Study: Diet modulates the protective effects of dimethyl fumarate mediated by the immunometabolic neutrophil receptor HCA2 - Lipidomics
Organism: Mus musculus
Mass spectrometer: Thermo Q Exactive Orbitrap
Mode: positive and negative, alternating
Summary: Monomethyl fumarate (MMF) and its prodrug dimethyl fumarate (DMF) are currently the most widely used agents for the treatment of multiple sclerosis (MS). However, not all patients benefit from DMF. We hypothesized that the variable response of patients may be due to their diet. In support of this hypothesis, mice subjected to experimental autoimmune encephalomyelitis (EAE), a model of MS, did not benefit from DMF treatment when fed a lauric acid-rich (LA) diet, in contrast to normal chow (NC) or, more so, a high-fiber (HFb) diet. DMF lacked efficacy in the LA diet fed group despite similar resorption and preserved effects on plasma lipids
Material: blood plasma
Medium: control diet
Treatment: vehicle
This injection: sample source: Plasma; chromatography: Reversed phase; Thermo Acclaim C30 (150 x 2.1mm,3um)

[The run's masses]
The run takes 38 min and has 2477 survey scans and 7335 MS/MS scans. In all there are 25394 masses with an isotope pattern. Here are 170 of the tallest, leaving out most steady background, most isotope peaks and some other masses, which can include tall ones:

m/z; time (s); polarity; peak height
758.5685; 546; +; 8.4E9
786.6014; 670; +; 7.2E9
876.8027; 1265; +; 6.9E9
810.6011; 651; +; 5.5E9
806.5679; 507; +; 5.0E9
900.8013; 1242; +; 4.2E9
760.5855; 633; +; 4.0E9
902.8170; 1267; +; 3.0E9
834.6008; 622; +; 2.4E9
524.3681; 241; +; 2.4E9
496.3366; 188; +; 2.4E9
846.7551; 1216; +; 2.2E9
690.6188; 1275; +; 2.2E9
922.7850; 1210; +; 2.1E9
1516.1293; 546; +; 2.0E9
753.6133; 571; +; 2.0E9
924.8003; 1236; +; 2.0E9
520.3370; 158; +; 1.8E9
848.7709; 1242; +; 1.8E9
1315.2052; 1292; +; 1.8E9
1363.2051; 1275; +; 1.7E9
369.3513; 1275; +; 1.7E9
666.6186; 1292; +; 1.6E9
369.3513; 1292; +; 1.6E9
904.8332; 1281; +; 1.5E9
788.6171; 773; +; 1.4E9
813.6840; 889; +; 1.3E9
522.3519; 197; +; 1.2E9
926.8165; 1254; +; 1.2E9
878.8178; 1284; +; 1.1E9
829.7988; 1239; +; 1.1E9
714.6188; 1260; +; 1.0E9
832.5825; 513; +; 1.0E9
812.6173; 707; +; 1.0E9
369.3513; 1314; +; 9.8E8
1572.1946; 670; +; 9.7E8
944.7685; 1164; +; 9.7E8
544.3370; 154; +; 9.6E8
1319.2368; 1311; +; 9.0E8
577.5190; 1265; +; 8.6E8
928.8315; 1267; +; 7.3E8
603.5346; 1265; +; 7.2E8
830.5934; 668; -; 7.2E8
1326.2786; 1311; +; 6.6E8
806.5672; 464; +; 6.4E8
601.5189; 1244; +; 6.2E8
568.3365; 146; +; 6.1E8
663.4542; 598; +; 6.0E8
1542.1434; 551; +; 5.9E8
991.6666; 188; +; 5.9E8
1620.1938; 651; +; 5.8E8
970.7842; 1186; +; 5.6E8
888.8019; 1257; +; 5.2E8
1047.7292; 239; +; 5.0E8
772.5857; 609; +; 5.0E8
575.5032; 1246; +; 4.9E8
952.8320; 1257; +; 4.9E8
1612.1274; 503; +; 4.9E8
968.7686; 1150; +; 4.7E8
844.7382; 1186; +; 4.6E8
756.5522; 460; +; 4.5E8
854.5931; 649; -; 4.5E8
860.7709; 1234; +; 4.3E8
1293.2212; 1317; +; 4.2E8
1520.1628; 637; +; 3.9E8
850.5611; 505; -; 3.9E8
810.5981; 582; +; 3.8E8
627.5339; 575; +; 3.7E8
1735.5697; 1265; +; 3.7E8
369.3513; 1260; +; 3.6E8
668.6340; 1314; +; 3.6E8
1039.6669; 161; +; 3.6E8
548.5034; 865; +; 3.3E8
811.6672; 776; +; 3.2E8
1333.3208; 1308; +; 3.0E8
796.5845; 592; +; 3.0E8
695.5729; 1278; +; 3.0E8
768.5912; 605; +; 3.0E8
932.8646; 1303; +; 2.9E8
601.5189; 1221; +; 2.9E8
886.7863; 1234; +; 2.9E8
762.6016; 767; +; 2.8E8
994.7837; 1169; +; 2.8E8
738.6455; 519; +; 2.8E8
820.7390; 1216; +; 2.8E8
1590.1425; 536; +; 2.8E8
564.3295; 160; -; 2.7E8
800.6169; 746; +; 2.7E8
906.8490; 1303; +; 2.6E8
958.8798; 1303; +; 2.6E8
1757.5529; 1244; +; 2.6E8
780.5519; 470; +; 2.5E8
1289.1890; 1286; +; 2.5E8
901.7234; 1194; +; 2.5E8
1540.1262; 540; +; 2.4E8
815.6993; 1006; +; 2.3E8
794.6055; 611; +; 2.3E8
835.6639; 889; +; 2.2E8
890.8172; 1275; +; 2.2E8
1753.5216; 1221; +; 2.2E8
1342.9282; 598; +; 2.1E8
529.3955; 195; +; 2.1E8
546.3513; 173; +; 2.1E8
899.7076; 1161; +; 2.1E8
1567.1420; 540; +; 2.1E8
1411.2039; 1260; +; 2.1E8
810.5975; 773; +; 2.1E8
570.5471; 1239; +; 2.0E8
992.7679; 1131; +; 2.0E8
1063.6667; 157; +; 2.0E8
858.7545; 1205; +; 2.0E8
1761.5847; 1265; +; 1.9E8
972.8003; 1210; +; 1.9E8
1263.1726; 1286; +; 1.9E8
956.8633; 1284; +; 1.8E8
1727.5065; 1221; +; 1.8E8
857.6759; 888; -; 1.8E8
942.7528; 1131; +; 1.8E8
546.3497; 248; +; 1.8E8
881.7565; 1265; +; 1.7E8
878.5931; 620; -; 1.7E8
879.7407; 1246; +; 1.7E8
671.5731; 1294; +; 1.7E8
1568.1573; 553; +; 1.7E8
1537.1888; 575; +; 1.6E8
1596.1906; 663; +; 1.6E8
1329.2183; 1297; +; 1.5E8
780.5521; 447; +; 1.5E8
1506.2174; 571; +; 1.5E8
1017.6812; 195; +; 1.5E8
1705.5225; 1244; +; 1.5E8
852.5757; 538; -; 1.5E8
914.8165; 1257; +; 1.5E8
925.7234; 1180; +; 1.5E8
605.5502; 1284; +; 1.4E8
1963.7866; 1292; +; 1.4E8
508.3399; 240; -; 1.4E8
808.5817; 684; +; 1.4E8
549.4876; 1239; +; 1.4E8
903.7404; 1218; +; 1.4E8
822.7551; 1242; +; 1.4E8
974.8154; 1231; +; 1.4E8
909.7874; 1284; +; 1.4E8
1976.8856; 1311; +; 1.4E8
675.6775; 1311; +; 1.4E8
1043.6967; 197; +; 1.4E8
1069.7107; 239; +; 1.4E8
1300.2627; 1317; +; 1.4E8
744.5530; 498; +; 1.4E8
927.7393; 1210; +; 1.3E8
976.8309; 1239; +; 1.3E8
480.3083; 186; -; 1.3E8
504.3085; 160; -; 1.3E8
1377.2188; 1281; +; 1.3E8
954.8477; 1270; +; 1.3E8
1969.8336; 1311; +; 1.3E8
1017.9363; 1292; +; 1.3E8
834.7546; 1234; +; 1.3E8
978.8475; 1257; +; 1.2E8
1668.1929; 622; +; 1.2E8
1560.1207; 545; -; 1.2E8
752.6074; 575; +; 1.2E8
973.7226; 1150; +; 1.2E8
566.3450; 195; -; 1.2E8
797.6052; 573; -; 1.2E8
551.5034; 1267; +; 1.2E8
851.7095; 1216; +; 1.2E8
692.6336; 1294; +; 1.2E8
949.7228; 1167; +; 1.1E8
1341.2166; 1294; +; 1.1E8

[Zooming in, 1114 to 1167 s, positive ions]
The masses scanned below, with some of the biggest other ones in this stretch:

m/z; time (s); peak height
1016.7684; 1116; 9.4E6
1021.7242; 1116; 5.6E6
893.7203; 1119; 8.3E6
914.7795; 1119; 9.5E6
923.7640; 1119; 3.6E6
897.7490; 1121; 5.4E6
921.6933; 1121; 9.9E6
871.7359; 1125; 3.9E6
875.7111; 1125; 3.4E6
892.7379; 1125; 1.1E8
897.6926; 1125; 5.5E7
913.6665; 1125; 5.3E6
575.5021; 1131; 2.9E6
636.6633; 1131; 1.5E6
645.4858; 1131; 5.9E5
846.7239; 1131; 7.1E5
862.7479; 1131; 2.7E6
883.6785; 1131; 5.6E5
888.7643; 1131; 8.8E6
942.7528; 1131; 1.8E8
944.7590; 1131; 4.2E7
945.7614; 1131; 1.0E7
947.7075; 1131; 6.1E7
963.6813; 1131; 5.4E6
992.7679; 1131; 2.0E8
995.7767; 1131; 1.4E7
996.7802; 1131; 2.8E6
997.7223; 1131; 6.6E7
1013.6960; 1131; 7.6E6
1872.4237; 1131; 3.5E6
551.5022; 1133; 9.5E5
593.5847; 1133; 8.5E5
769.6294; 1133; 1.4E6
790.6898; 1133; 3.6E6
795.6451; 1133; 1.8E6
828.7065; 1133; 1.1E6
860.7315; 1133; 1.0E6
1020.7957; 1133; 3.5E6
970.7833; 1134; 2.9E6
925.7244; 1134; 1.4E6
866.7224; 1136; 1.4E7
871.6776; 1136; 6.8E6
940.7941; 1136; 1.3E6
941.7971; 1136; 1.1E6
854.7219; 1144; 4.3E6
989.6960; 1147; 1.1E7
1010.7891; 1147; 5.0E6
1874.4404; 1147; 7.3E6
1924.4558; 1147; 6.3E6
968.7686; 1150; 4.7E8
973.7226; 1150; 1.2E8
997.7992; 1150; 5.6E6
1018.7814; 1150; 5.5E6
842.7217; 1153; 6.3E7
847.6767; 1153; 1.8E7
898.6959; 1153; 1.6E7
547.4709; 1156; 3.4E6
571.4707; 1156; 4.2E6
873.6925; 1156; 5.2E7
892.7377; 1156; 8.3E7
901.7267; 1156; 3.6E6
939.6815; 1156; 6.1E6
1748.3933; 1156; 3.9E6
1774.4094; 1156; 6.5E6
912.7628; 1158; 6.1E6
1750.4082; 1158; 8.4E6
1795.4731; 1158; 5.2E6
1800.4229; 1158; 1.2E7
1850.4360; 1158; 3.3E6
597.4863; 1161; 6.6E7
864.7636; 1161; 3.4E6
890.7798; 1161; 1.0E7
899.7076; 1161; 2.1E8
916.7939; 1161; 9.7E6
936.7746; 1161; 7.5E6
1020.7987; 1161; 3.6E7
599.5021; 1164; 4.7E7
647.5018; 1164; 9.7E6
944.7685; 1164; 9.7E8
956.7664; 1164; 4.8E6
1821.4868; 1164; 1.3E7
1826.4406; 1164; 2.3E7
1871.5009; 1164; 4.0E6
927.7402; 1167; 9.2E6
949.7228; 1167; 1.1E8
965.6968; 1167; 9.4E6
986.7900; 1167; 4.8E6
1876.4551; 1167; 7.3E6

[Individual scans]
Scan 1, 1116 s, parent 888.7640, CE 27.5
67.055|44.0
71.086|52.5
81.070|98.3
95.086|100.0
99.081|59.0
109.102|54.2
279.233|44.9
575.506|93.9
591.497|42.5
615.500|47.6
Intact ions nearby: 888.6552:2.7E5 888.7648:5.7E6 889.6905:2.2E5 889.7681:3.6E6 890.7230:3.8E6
Ion formula probably C55H102NO7+.
Peak formulas, by exact mass:
- 615.500 = C39H67O5+
- 591.497 = C37H67O5+
- 575.506 = C37H67O4+
- 279.233 = C18H31O2+
- 109.102 = C8H13+
- 99.081 = C6H11O+
- 95.086 = C7H11+
- 81.070 = C6H9+
- 71.086 = C5H11+
- 67.055 = C5H7+

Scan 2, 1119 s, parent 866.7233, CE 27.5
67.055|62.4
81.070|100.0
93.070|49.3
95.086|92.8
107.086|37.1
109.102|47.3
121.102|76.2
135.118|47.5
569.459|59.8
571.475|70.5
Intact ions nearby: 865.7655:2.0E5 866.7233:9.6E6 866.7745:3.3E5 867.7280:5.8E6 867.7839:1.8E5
Lipid: TG 52:7 (C55H92O6, [M+NH4]+).
Peak formulas, by exact mass:
- 571.475 = C37H63O4+
- 569.459 = C37H61O4+
- 135.118 = C10H15+
- 121.102 = C9H13+
- 109.102 = C8H13+
- 107.086 = C8H11+
- 95.086 = C7H11+
- 93.070 = C7H9+
- 81.070 = C6H9+
- 67.055 = C5H7+

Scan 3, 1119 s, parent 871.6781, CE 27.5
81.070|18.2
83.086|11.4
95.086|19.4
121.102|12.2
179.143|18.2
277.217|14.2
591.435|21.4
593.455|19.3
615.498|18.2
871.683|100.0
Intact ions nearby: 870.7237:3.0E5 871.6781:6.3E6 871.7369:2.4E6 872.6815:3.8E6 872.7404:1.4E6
Elutes with scan 2, and the two masses fit one molecule, C55H92O6, as [M+NH4]+ there and [M+Na]+ here. That would make the ion C55H92NaO6+.
Peak formulas, by exact mass:
- 871.683 = C55H92NaO6+ precursor
- 277.217 = C18H29O2+
- 179.143 = C12H19O+
- 121.102 = C9H13+
- 95.086 = C7H11+
- 83.086 = C6H11+
- 81.070 = C6H9+

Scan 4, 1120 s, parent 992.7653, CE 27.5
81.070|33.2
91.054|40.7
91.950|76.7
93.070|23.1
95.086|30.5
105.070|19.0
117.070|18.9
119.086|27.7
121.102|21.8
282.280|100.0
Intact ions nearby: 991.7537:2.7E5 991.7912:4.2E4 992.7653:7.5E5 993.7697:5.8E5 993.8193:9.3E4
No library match. No formula scored well. Small ions: 121.102 C9H13+, 119.086 C9H11+, 117.070 C9H9+, 105.070 C8H9+, 95.086 C7H11+, 93.070 C7H9+, 91.054 C7H7+, 81.070 C6H9+. Commonly read as 91.054 (benzyl or tropylium), though other structures fit.

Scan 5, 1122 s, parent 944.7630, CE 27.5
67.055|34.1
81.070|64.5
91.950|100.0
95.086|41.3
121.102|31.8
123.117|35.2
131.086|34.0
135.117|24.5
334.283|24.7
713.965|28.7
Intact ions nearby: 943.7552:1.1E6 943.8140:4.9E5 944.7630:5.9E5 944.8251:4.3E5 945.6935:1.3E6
Ion formula C61H100NO6+; adduct and structure open. Class: Glycerolipids. The selected precursor is its M+2 isotope peak.

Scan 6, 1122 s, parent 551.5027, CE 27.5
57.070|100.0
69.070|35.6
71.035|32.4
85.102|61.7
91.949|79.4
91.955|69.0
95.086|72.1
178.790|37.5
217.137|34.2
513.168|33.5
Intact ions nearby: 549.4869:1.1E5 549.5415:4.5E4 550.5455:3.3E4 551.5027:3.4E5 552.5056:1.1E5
Ion formula probably C35H67O4+.

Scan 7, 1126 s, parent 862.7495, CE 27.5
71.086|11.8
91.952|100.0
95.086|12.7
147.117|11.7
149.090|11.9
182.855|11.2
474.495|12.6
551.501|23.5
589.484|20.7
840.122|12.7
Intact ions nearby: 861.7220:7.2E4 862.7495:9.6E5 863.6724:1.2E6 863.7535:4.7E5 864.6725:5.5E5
Ion formula probably C53H100NO7+. The call may need more than this one scan. Some main peaks are unassigned, so the spectrum may be mixed.

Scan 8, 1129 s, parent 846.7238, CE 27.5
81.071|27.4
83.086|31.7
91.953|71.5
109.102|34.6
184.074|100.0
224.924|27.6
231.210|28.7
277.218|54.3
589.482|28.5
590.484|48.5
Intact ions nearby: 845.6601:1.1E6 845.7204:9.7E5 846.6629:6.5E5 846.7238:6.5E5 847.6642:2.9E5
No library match. No formula scored well. Small ions: 109.102 C8H13+, 83.086 C6H11+, 81.071 C6H9+. The spectrum may be mixed.

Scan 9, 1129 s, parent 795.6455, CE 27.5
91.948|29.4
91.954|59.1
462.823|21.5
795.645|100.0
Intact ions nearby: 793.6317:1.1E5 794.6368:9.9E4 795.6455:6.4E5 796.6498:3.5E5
Ion formula probably C49H88NaO6+. This scan alone may not settle the call. Some main peaks are unassigned, so the spectrum may be mixed.

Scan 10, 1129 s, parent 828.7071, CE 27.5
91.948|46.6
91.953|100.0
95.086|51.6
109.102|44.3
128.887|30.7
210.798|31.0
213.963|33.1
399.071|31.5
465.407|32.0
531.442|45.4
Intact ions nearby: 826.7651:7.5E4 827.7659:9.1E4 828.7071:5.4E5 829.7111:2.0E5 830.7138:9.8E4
Ion formula probably C52H94NO6+. Some main peaks are unassigned, so the spectrum may be mixed.

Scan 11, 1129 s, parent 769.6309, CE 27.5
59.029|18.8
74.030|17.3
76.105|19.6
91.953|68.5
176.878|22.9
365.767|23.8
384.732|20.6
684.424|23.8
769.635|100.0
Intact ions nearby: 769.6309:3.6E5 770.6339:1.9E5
Ion formula C47H86NaO6+; adduct and structure open. This scan alone may not settle the call. Some main peaks are unassigned, so the spectrum may be mixed.

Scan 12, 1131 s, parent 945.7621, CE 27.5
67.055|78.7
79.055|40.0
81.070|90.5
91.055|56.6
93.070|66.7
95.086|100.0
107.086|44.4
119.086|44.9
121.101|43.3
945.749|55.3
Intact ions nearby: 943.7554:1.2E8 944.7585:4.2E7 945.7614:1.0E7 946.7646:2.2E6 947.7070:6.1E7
Ion formula probably C60H101N2O6+. This ion alone may not settle the call.
Peak formulas, by exact mass:
- 121.101 = C9H13+
- 119.086 = C9H11+
- 107.086 = C8H11+
- 95.086 = C7H11+
- 93.070 = C7H9+
- 91.055 = C7H7+
- 81.070 = C6H9+
- 79.055 = C6H7+
- 67.055 = C5H7+

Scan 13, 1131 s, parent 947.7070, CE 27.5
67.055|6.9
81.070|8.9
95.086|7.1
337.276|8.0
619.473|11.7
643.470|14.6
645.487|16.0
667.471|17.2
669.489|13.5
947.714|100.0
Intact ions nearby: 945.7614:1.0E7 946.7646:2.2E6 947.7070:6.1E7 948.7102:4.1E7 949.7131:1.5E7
Ion formula probably C61H96NaO6+.
Peak formulas, by exact mass:
- 947.714 = C61H96NaO6+ precursor
- 337.276 = C21H37O3+
- 95.086 = C7H11+
- 81.070 = C6H9+
- 67.055 = C5H7+

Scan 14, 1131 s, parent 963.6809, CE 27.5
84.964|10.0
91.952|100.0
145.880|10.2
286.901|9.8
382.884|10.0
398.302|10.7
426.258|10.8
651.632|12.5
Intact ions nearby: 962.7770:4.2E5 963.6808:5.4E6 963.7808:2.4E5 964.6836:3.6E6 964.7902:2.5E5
Elutes with scan 13, and the two masses fit one molecule, C61H96O6, as [M+Na]+ there and [M+K]+ here. The ion is then C61H96KO6+.

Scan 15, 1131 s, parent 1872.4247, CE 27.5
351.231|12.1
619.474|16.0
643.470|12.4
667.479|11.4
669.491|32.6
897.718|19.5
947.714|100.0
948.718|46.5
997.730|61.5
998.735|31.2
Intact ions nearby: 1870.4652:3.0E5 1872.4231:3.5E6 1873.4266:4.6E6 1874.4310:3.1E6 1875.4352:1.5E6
Comes out with scan 13, and together they fit one molecule, C61H96O6, as [M+Na]+ there and [2M+Na]+ here. That would make the ion C122H192NaO12+.

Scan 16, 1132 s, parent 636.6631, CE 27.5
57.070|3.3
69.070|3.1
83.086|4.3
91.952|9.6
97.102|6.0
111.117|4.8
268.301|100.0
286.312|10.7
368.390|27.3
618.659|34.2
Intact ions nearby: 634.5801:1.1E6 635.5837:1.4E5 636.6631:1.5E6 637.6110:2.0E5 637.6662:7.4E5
[M+H]+ of C42H85NO2; a weak lead is N-[(2S,3R)-3-hydroxyoctadecan-2-yl]tetracosanamide, CCCCCCCCCCCCCCCCCCCCCCCC(=O)NC(C)C(O)CCCCCCCCCCCCCCC or something close to it.
Peak formulas, by exact mass:
- 618.659 = C42H84NO+ (loss of H2O)
- 368.390 = C24H50NO+
- 286.312 = C18H40NO+
- 268.301 = C18H38N+
- 111.117 = C8H15+
- 97.102 = C7H13+
- 83.086 = C6H11+

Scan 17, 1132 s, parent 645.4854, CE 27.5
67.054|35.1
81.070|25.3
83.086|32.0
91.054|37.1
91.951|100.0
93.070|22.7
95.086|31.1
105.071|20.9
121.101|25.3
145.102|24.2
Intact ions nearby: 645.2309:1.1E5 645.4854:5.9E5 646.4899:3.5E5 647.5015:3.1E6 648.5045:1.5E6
Elutes with scan 13, whose fragments include this mass, so it may be a piece formed before the scan. Without that clue: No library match. No formula scored well. Small ions: 145.102 C11H13+, 121.101 C9H13+, 105.071 C8H9+, 95.086 C7H11+, 93.070 C7H9+, 91.054 C7H7+, 83.086 C6H11+, 81.070 C6H9+, 67.054 C5H7+. Commonly read as 91.054 (benzyl or tropylium), though other structures fit.

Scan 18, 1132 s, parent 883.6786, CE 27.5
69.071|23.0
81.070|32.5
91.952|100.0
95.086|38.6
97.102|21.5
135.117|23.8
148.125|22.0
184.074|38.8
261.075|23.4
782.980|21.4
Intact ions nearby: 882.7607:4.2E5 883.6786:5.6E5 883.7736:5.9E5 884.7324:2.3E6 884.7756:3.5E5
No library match. No formula scored well. Small ions: 135.117 C10H15+, 97.102 C7H13+, 95.086 C7H11+, 81.070 C6H9+, 69.071 C5H9+. The spectrum may be mixed.

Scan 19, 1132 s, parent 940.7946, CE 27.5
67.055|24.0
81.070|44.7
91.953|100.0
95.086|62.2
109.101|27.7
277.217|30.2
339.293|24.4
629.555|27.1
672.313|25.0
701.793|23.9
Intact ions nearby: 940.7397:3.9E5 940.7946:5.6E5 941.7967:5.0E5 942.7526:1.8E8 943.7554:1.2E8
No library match. No formula scored well. Small ions: 109.101 C8H13+, 95.086 C7H11+, 81.070 C6H9+, 67.055 C5H7+.

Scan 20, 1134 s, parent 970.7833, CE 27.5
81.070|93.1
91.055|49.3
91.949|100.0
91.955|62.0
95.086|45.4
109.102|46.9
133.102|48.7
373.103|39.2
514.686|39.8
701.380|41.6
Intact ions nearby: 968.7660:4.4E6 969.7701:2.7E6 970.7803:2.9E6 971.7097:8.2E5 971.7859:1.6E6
Ion formula probably C63H104NO6+.
Peak formulas, by exact mass:
- 133.102 = C10H13+
- 109.102 = C8H13+
- 95.086 = C7H11+
- 91.055 = C7H7+
- 81.070 = C6H9+

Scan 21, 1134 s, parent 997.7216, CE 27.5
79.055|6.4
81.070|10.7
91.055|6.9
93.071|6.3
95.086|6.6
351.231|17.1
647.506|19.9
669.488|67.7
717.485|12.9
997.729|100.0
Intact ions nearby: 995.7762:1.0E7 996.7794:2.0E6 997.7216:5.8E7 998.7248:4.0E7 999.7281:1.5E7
Ion formula probably C65H98NaO6+.
Peak formulas, by exact mass:
- 997.729 = C65H98NaO6+ precursor
- 95.086 = C7H11+
- 93.071 = C7H9+
- 91.055 = C7H7+
- 81.070 = C6H9+
- 79.055 = C6H7+

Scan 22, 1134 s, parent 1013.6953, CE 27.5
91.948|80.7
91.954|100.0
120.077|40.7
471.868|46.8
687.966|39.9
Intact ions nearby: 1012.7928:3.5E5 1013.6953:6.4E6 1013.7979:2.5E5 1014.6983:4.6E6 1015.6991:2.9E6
Appears at about the same time as scan 21, and together they fit one molecule, C65H98O6, as [M+Na]+ there and [M+K]+ here. The ion is then C65H98KO6+.

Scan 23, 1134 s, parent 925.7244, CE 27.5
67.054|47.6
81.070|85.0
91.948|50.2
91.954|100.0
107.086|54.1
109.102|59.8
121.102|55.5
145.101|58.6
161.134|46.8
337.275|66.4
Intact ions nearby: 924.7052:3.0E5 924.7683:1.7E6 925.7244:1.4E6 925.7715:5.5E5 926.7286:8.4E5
Ion formula probably C61H97O6+.
Peak formulas, by exact mass:
- 337.275 = C21H37O3+
- 161.134 = C12H17+
- 145.101 = C11H13+
- 121.102 = C9H13+
- 109.102 = C8H13+
- 107.086 = C8H11+
- 81.070 = C6H9+
- 67.054 = C5H7+

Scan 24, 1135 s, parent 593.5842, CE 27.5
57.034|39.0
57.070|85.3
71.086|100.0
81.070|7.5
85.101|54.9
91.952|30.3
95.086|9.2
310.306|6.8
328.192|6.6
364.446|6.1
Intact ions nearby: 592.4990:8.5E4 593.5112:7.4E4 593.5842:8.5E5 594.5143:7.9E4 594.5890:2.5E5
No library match. Formula candidates: C39H77O3+, score 0.73. Top candidate: [M+H]+ of C39H76O3. Assuming C39H77O3+: peaks explained: 95.086 C7H11+, 85.101 C6H13+, 81.070 C6H9+, 71.086 C5H11+, 57.070 C4H9+, 57.034 C3H5O+.

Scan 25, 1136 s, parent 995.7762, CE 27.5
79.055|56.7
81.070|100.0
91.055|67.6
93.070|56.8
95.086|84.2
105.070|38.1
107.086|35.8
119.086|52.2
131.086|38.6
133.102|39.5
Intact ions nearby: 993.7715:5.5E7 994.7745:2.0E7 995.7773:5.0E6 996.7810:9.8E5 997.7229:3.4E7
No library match. No formula scored well. Small ions: 133.102 C10H13+, 131.086 C10H11+, 119.086 C9H11+, 107.086 C8H11+, 105.070 C8H9+, 95.086 C7H11+, 93.070 C7H9+, 91.055 C7H7+, 81.070 C6H9+, 79.055 C6H7+. Commonly read as 91.055 (benzyl or tropylium), though other structures fit.

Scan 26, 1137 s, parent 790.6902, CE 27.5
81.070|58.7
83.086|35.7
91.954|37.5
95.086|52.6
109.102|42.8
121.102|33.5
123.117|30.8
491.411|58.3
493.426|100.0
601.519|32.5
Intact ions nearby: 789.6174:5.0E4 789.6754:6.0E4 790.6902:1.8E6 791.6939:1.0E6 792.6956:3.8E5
[M+NH4]+ of TG 46:3, C49H88O6 (rule-based lipid annotation).
Peak formulas, by exact mass:
- 601.519 = C39H69O4+
- 493.426 = C31H57O4+
- 491.411 = C31H55O4+
- 123.117 = C9H15+
- 121.102 = C9H13+
- 109.102 = C8H13+
- 95.086 = C7H11+
- 83.086 = C6H11+
- 81.070 = C6H9+

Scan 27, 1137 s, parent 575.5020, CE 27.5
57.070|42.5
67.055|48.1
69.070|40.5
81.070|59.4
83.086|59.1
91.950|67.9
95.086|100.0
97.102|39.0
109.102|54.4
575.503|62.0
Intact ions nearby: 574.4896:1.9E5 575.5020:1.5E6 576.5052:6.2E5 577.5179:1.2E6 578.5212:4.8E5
Ion formula probably C37H67O4+. The call may need more than this one scan.
Peak formulas, by exact mass:
- 575.503 = C37H67O4+ precursor
- 109.102 = C8H13+
- 97.102 = C7H13+
- 95.086 = C7H11+
- 83.086 = C6H11+
- 81.070 = C6H9+
- 69.070 = C5H9+
- 67.055 = C5H7+
- 57.070 = C4H9+

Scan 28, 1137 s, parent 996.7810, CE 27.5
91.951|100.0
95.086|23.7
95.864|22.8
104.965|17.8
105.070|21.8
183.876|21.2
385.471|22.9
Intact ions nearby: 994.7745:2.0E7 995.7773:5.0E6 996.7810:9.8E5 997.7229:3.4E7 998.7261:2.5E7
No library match. No formula scored well. Small ions: 105.070 C8H9+, 95.086 C7H11+.

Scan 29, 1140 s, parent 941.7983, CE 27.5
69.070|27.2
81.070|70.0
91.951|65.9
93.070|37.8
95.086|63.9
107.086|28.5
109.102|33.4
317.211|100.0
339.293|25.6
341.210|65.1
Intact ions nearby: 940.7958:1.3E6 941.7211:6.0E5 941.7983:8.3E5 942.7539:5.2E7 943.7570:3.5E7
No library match. No formula scored well. Small ions: 109.102 C8H13+, 107.086 C8H11+, 95.086 C7H11+, 93.070 C7H9+, 81.070 C6H9+, 69.070 C5H9+.

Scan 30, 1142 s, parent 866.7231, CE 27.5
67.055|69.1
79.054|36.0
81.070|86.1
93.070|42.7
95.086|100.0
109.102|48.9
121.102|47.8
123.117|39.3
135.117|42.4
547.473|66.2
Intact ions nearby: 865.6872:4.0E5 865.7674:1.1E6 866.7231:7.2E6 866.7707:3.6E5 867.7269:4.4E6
[M+NH4]+ of TG 52:7, C55H92O6 (rule-based lipid annotation).
Peak formulas, by exact mass:
- 547.473 = C35H63O4+
- 135.117 = C10H15+
- 123.117 = C9H15+
- 121.102 = C9H13+
- 109.102 = C8H13+
- 95.086 = C7H11+
- 93.070 = C7H9+
- 81.070 = C6H9+
- 79.054 = C6H7+
- 67.055 = C5H7+

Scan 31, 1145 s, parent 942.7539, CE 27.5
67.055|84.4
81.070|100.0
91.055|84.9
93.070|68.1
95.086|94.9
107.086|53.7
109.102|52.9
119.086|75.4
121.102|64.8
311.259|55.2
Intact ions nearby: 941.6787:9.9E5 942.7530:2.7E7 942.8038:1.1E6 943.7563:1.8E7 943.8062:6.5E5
This mass peaks at the same time as that of scan 13, and together they fit one molecule, C61H96O6, as [M+Na]+ there and [M+NH4]+ here. The ion is then C61H100NO6+.
Peak formulas, by exact mass:
- 311.259 = C19H35O3+
- 121.102 = C9H13+
- 119.086 = C9H11+
- 109.102 = C8H13+
- 107.086 = C8H11+
- 95.086 = C7H11+
- 93.070 = C7H9+
- 91.055 = C7H7+
- 81.070 = C6H9+
- 67.055 = C5H7+

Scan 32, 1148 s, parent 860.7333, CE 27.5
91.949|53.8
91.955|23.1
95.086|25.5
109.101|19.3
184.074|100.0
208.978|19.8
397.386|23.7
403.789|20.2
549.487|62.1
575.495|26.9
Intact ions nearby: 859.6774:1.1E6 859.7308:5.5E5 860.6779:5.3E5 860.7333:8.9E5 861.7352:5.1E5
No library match. No formula scored well. Small ions: 95.086 C7H11+.

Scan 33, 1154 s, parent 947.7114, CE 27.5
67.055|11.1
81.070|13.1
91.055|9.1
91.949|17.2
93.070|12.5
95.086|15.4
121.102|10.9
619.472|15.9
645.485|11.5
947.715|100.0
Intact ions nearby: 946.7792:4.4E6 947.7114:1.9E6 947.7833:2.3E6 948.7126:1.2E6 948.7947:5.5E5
Appears at about the same time as scan 31, and together they fit one molecule, C61H96O6, as [M+NH4]+ there and [M+Na]+ here. That would make the ion C61H96NaO6+.
Peak formulas, by exact mass:
- 947.715 = C61H96NaO6+ precursor
- 121.102 = C9H13+
- 95.086 = C7H11+
- 93.070 = C7H9+
- 91.055 = C7H7+
- 81.070 = C6H9+
- 67.055 = C5H7+

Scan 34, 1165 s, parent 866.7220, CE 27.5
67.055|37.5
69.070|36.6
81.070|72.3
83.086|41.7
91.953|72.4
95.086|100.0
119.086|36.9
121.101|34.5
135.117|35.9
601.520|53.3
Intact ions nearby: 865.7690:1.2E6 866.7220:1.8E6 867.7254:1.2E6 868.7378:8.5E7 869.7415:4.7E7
Ion formula probably C55H96NO6+.
Peak formulas, by exact mass:
- 601.520 = C39H69O4+
- 135.117 = C10H15+
- 121.101 = C9H13+
- 119.086 = C9H11+
- 95.086 = C7H11+
- 83.086 = C6H11+
- 81.070 = C6H9+
- 69.070 = C5H9+
- 67.055 = C5H7+

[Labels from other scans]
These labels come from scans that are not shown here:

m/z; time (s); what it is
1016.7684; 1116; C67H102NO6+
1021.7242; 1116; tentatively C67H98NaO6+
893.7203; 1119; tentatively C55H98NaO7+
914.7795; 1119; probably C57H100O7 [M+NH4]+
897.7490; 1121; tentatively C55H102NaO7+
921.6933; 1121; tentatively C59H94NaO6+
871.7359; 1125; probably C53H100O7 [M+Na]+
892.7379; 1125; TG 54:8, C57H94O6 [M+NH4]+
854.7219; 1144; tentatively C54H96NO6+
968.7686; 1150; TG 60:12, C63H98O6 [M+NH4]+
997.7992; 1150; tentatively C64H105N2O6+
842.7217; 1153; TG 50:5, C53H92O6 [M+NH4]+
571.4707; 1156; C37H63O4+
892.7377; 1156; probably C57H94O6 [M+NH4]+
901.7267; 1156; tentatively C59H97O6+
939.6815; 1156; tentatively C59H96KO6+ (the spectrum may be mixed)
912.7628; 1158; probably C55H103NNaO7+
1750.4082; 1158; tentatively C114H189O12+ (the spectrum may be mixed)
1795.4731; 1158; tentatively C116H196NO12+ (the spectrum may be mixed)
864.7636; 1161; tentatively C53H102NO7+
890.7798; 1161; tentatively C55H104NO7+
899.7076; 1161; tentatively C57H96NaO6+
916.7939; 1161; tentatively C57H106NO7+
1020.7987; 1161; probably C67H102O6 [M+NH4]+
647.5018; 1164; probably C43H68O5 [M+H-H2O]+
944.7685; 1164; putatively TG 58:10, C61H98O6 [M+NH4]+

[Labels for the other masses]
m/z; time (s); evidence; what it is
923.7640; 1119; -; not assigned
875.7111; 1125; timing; probably [M+H]+ of the molecule that gives 892.7379 (TG 54:8)
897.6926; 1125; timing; probably [M+Na]+ of the molecule that gives 892.7379 (TG 54:8)
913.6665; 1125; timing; probably [M+K]+ of the molecule that gives 892.7379 (TG 54:8)
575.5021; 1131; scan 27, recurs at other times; tentatively C37H67O4+ (perhaps background, or a peak's tail)
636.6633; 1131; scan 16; tentatively N-[(2S,3R)-3-hydroxyoctadecan-2-yl]tetracosanamide or an isomer, C42H85NO2 [M+H]+
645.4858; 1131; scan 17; not assigned
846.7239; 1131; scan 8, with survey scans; probably an isotope peak of 845.7202
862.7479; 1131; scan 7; tentatively C53H100NO7+ (the spectrum may be mixed)
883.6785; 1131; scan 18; not assigned
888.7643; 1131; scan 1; tentatively C55H102NO7+
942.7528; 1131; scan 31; probably C61H96O6 [M+NH4]+
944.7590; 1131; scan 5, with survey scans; probably an isotope peak of 942.7528
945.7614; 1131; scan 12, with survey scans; probably an isotope peak of 942.7528, and not the ion that its scan alone suggests
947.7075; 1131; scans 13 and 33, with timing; probably [M+Na]+ of the molecule that gives 942.7528 (C61H96O6)
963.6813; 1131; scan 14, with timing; probably [M+K]+ of the molecule that gives 942.7528 (C61H96O6)
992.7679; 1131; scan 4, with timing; probably [M+NH4]+ of the molecule that gives 997.7223 (tentatively C65H98O6)
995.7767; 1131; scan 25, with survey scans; probably an isotope peak of 992.7679
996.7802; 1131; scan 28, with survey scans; probably an isotope peak of 992.7679
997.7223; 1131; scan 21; tentatively C65H98NaO6+, which with 992.7679 and 1013.6960 fits [M+Na]+ of C65H98O6
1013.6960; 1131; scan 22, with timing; probably [M+K]+ of the molecule that gives 997.7223 (tentatively C65H98O6)
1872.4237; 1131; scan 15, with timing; probably [2M+Na]+ of the molecule that gives 942.7528 (C61H96O6)
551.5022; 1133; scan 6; tentatively C35H67O4+
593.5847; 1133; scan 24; not assigned
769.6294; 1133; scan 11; probably C47H86NaO6+ (the spectrum may be mixed)
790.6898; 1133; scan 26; TG 46:3, C49H88O6 [M+NH4]+
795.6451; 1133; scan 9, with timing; probably [M+Na]+ of the molecule that gives 790.6898 (TG 46:3)
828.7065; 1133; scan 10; tentatively C52H94NO6+ (the spectrum may be mixed)
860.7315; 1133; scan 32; not assigned
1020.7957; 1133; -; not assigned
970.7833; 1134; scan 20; tentatively C63H104NO6+
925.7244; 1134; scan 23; tentatively C61H97O6+
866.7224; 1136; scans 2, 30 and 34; TG 52:7, C55H92O6 [M+NH4]+
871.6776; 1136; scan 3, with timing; probably [M+Na]+ of the molecule that gives 866.7224 (TG 52:7)
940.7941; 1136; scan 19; not assigned
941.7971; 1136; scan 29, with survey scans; probably an isotope peak of 940.7941
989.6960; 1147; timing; probably [M+K]+ of the molecule that gives 968.7686 (TG 60:12)
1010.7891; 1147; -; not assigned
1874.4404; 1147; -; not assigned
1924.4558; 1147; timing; probably [2M+Na]+ of the molecule that gives 968.7686 (TG 60:12)
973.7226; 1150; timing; probably [M+Na]+ of the molecule that gives 968.7686 (TG 60:12)
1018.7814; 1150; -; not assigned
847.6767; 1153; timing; probably [M+Na]+ of the molecule that gives 842.7217 (TG 50:5)
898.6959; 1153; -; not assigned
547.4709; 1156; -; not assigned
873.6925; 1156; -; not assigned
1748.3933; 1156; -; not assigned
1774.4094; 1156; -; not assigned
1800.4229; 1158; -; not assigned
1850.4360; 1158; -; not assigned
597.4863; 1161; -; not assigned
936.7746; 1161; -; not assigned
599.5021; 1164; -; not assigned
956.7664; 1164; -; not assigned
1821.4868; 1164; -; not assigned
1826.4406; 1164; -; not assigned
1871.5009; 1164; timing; probably [2M+NH4]+ of the molecule that gives 944.7685 (putatively TG 58:10)
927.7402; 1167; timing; probably [M+H]+ of the molecule that gives 944.7685 (putatively TG 58:10)
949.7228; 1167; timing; probably [M+Na]+ of the molecule that gives 944.7685 (putatively TG 58:10)
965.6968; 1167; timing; probably [M+K]+ of the molecule that gives 944.7685 (putatively TG 58:10)
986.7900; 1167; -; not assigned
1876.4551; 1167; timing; probably [2M+Na]+ of the molecule that gives 944.7685 (putatively TG 58:10)

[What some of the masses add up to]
- At 1125 s, 4 masses probably come from one molecule, TG 54:8 (C57H94O6): 892.7379 [M+NH4]+, 875.7111 [M+H]+, 897.6926 [M+Na]+ and 913.6665 [M+K]+.
- At 1131 s, 4 masses probably come from one molecule, C61H96O6: 942.7528 [M+NH4]+, 947.7075 [M+Na]+, 963.6813 [M+K]+ and 1872.4237 [2M+Na]+.
- At 1131 s, 3 masses probably come from one molecule, C65H98O6: 997.7223 [M+Na]+, 992.7679 [M+NH4]+ and 1013.6960 [M+K]+.
- At 1133 s, 2 masses probably come from one molecule, TG 46:3 (C49H88O6): 790.6898 [M+NH4]+ and 795.6451 [M+Na]+.
- At 1136 s, 2 masses probably come from one molecule, TG 52:7 (C55H92O6): 866.7224 [M+NH4]+ and 871.6776 [M+Na]+.
- At 1150 s, 4 masses probably come from one molecule, TG 60:12 (C63H98O6): 968.7686 [M+NH4]+, 973.7226 [M+Na]+, 989.6960 [M+K]+ and 1924.4558 [2M+Na]+.
- At 1153 s, 2 masses probably come from one molecule, TG 50:5 (C53H92O6): 842.7217 [M+NH4]+ and 847.6767 [M+Na]+.
- At 1164 s, 6 masses probably come from one molecule, putatively TG 58:10 (C61H98O6): 944.7685 [M+NH4]+, 927.7402 [M+H]+, 949.7228 [M+Na]+, 965.6968 [M+K]+, 1876.4551 [2M+Na]+ and 1871.5009 [2M+NH4]+.